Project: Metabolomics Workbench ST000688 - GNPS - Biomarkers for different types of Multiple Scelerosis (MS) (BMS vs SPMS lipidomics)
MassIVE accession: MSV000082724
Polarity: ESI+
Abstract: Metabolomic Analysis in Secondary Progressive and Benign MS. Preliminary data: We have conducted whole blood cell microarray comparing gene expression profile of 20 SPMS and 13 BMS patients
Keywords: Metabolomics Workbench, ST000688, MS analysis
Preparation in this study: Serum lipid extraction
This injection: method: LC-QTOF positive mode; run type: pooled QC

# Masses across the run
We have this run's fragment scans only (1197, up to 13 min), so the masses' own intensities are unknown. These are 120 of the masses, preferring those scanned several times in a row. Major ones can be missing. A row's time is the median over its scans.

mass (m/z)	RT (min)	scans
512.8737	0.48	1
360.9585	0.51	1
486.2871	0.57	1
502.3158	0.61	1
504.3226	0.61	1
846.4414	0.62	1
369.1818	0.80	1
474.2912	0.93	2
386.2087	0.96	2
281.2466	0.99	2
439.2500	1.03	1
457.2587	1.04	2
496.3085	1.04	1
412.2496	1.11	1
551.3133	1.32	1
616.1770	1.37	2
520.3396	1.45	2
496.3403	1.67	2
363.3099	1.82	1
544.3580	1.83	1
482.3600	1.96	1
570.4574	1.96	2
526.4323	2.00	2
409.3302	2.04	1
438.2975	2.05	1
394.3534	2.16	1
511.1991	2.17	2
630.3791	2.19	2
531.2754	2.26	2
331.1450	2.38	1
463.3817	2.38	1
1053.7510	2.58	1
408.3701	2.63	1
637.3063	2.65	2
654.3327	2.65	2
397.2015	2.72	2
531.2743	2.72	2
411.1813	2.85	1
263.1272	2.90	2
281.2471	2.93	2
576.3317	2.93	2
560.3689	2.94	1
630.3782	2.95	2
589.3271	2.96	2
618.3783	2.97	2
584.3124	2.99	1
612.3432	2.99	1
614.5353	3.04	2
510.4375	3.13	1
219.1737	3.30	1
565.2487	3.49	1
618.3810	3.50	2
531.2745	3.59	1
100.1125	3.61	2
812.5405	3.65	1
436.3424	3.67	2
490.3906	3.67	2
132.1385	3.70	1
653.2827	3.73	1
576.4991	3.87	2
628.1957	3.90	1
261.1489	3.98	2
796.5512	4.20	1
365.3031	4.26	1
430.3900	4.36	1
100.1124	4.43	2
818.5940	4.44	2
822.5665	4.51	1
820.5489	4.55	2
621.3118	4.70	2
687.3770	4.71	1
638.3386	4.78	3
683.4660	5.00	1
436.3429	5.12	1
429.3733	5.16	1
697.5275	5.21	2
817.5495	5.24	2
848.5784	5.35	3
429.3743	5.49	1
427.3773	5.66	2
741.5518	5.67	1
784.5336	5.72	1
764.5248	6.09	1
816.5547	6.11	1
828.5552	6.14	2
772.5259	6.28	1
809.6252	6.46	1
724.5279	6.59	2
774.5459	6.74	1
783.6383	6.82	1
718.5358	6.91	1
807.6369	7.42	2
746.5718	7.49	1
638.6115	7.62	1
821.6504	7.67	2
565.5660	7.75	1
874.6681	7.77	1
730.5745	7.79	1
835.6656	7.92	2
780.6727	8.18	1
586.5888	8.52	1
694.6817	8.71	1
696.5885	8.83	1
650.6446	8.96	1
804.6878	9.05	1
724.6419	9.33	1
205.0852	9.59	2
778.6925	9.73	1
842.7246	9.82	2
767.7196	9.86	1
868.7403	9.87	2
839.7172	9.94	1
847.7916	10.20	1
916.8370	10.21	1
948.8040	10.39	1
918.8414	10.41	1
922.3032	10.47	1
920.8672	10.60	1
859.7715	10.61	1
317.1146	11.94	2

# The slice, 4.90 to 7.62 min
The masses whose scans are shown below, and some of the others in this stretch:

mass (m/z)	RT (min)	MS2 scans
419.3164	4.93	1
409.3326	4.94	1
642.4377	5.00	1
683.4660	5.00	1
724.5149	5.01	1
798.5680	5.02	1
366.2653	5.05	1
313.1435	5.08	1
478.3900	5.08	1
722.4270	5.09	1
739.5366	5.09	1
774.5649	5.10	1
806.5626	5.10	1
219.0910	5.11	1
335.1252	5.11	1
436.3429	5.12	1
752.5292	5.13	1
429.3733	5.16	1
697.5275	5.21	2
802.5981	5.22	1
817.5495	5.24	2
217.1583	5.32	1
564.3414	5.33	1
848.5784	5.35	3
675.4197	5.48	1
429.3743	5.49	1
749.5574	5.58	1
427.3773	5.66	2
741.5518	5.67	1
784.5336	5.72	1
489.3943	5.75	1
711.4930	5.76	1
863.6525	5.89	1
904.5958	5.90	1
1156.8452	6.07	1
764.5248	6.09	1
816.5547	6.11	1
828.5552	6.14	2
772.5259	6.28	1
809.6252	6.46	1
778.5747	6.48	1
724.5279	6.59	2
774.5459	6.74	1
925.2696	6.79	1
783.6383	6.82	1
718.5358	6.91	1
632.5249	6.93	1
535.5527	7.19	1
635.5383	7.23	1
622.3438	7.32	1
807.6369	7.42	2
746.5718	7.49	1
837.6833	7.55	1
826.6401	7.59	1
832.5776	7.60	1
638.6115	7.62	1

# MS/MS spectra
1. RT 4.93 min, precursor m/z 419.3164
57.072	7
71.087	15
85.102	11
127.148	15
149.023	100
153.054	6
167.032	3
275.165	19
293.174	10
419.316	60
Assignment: Likely Diisononyl phthalate, CC(C)CCCCCCOC(=O)c1ccccc1C(=O)OCCCCCCC(C)C or a close isomer (C26H42O4, [M+H]+).
Assigned peaks:
85.102 = C6H13+
127.148 = C9H19+
149.023 = C8H5O3+
153.054 = C8H9O3+
275.165 = C17H23O3+
293.174 = C17H25O4+
419.316 = C26H43O4+ precursor

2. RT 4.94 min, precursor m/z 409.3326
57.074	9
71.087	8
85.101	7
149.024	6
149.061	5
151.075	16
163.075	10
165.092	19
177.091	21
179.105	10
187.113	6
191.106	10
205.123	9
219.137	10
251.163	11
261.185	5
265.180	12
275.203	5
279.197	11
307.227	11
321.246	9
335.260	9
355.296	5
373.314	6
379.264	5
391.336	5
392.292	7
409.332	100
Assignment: Tentative composition C25H45O4+. A better scan would help confirm this.
Assigned peaks:
85.101 = C6H13+
149.061 = C9H9O2+
151.075 = C9H11O2+
163.075 = C10H11O2+
165.092 = C10H13O2+
177.091 = C11H13O2+
179.105 = C11H15O2+
187.113 = C13H15O+
191.106 = C12H15O2+
205.123 = C13H17O2+
219.137 = C14H19O2+
251.163 = C15H23O3+
265.180 = C16H25O3+
279.197 = C17H27O3+
307.227 = C19H31O3+
335.260 = C21H35O3+
409.332 = C25H45O4+ precursor

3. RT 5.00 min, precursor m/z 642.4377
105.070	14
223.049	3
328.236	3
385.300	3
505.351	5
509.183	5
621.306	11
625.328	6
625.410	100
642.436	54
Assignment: Tentative composition C38H60NO7+.
Structure candidates for C38H56O7 [M+NH4]+, most likely first:
CCCCCCCCCCCCCCCC(=O)OCC(O)C1OC(c2ccc(C)cc2)OC2COC(c3ccc(C)cc3)OC21 (in silico) 10%
not listed 90%
Assigned peaks:
105.070 = C8H9+
505.351 = C30H49O6+
625.410 = C38H57O7+
642.436 = C38H60NO7+ precursor

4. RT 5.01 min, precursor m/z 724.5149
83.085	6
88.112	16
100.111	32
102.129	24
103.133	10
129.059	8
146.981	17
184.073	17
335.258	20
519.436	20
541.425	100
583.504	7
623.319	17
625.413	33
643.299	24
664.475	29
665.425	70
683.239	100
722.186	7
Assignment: Low-mass fragments fit 102.129 C6H16N+, 100.111 C6H14N+, 88.112 C5H14N+, 83.085 C6H11+.

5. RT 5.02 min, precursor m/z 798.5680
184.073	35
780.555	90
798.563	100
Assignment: Likely formula C44H80NO9P ([M+H]+, ion C44H81NO9P+). Likely class: Glycerophospholipids.
Assigned peaks:
184.073 = C5H15NO4P+
780.555 = C44H79NO8P+
798.563 = C44H81NO9P+ precursor

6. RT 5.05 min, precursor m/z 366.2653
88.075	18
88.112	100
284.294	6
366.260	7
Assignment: Tentative composition C21H36NO4+. A better scan would help confirm this.
Assigned peaks:
88.075 = C4H10NO+
88.112 = C5H14N+
366.260 = C21H36NO4+ precursor

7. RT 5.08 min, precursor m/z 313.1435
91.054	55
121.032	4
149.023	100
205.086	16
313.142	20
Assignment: Likely Benzyl butyl phthalate, CCCCOC(=O)c1ccccc1C(=O)OCc1ccccc1 or a close isomer (C19H20O4, [M+H]+). Likely class: Benzene and substituted derivatives.
Structure candidates for C19H20O4 [M+H]+, most likely first:
Benzyl butyl phthalate, CCCCOC(=O)c1ccccc1C(=O)OCc1ccccc1 45%
not listed 55%
Assigned peaks:
91.054 = C7H7+
149.023 = C8H5O3+
205.086 = C12H13O3+
313.142 = C19H21O4+ precursor

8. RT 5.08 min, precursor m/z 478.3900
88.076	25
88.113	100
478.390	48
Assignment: Tentative composition C29H52NO4+.
Assigned peaks:
88.076 = C4H10NO+
88.113 = C5H14N+
478.390 = C29H52NO4+ precursor

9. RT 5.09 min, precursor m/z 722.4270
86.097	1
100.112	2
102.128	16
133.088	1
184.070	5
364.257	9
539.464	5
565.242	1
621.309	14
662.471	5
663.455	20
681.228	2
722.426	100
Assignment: Low-mass fragments fit 102.128 C6H16N+, 100.112 C6H14N+.

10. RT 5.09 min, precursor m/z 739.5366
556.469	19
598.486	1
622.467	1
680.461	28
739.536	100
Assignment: Probably SM 34:2;O3, C39H77N2O7P, as [M+Na]+.
Assigned peaks:
680.461 = C36H68NNaO7P+
739.536 = C39H77N2NaO7P+ precursor

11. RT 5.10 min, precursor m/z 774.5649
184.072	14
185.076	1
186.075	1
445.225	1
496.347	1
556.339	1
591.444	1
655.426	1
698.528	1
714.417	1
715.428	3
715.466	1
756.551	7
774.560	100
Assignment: Likely formula C42H80NO9P ([M+H]+, ion C42H81NO9P+). Likely class: Glycerophospholipids.
Assigned peaks:
184.072 = C5H15NO4P+
698.528 = C36H77NO9P+
756.551 = C42H79NO8P+
774.560 = C42H81NO9P+ precursor

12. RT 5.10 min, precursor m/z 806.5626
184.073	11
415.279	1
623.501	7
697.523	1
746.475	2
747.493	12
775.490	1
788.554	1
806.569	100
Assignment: Tentative composition C44H82NNaO8P+. A better scan would help confirm this.
Assigned peaks:
747.493 = C41H73NaO8P+
788.554 = C44H80NNaO7P+
806.569 = C44H82NNaO8P+ precursor

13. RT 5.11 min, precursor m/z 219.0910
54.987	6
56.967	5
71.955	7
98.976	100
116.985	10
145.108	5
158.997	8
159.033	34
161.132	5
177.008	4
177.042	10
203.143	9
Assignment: Likely metal adduct ion.

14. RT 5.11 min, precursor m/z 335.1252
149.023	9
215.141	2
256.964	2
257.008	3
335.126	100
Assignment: Tentative composition C19H20NaO4+. A better scan would help confirm this.
Assigned peaks:
149.023 = C8H5O3+
335.126 = C19H20NaO4+ precursor

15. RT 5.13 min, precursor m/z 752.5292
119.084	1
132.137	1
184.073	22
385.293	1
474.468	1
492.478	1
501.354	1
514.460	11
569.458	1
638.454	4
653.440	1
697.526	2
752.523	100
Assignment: Tentative formulas, best first: C40H75NNaO10+, score 0.09.

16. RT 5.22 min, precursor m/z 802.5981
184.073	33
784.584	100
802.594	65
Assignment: A weak lead: PC 36:2;O, C44H84NO9P, [M+H]+. A better scan would help confirm this.
Assigned peaks:
184.073 = C5H15NO4P+
784.584 = C44H83NO8P+
802.594 = C44H85NO9P+ precursor

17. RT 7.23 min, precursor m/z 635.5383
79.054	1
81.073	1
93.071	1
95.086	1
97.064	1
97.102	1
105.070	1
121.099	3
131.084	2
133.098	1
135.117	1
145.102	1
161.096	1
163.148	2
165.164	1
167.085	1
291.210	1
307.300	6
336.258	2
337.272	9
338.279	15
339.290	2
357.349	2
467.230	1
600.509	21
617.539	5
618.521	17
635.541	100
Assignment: Low-mass fragments fit 163.148 C12H19+, 135.117 C10H15+, 105.070 C8H9+, 93.071 C7H9+.

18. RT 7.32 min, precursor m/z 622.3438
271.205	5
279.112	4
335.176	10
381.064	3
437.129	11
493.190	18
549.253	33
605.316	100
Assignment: [M+NH4]+ of C33H50O6P2, probably Bis (2,4-di-tert-butylphenyl) pentaerythritol diphosphite, CC(C)(C)c1ccc(OP2OCC3(CO2)COP(Oc2ccc(C(C)(C)C)cc2C(C)(C)C)OC3)c(C(C)(C)C)c1.
Structure candidates for C33H50O6P2 [M+NH4]+, most likely first:
Bis (2,4-di-tert-butylphenyl) pentaerythritol diphosphite, CC(C)(C)c1ccc(OP2OCC3(CO2)COP(Oc2ccc(C(C)(C)C)cc2C(C)(C)C)OC3)c(C(C)(C)C)c1 71%
not listed 29%
Assigned peaks:
271.205 = C19H27O+
437.129 = C21H27O6P2+
493.190 = C25H35O6P2+
549.253 = C29H43O6P2+
605.316 = C33H51O6P2+

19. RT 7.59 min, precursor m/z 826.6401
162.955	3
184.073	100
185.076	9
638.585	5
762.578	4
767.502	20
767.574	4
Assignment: Likely formula C47H88NO8P ([M+H]+, ion C47H89NO8P+). Likely class: Glycerophospholipids. A better scan would help confirm this.
Assigned peaks:
184.073 = C5H15NO4P+
638.585 = C43H76NO2+

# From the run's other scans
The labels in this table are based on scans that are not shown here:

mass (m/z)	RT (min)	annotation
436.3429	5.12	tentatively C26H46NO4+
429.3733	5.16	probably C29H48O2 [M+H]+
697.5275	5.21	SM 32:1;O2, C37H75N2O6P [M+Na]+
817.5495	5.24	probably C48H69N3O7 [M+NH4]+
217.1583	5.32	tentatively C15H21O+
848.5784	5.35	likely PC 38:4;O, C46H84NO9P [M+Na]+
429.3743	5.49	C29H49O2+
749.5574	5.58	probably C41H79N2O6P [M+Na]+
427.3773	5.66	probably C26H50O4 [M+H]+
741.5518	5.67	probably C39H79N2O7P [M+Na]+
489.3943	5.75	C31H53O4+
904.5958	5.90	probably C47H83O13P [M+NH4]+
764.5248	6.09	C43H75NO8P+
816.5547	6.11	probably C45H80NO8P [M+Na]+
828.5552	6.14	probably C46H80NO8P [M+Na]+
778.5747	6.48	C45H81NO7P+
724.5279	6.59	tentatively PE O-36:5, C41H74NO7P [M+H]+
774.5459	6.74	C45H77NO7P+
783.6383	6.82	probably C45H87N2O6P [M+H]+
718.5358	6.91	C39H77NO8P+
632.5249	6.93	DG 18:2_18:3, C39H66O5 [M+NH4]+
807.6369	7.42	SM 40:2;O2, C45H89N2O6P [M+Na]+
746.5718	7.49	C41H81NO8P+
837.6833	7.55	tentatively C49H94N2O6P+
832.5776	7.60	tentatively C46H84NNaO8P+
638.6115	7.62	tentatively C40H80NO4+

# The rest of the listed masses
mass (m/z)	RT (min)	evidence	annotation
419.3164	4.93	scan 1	likely Diisononyl phthalate or an isomer, C26H42O4 [M+H]+, usually a lab contaminant
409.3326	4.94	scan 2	tentatively C25H45O4+
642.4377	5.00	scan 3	tentatively C38H60NO7+
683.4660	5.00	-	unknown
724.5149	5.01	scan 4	unknown
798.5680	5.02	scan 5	probably C44H80NO9P [M+H]+
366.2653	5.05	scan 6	tentatively C21H36NO4+
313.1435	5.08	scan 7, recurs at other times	likely Benzyl butyl phthalate or an isomer, C19H20O4 [M+H]+, usually a lab contaminant (perhaps background, or a peak's tail)
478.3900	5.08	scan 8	tentatively C29H52NO4+
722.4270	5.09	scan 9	unknown
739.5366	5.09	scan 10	likely SM 34:2;O3, C39H77N2O7P [M+Na]+
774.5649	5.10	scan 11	probably C42H80NO9P [M+H]+
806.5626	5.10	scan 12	tentatively C44H82NNaO8P+
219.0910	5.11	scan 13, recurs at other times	probably a metal adduct ion (perhaps background, or a peak's tail)
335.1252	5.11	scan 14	tentatively C19H20NaO4+
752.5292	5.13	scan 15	unknown
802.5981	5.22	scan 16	tentatively PC 36:2;O, C44H84NO9P [M+H]+
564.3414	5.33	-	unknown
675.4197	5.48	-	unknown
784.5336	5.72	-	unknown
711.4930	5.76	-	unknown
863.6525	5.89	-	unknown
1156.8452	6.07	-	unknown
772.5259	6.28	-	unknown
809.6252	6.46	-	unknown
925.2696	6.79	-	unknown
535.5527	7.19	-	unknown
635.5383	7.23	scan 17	unknown
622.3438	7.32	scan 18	likely Bis (2,4-di-tert-butylphenyl) pentaerythritol diphosphite, C33H50O6P2 [M+NH4]+, usually a lab contaminant
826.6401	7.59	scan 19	probably C47H88NO8P [M+H]+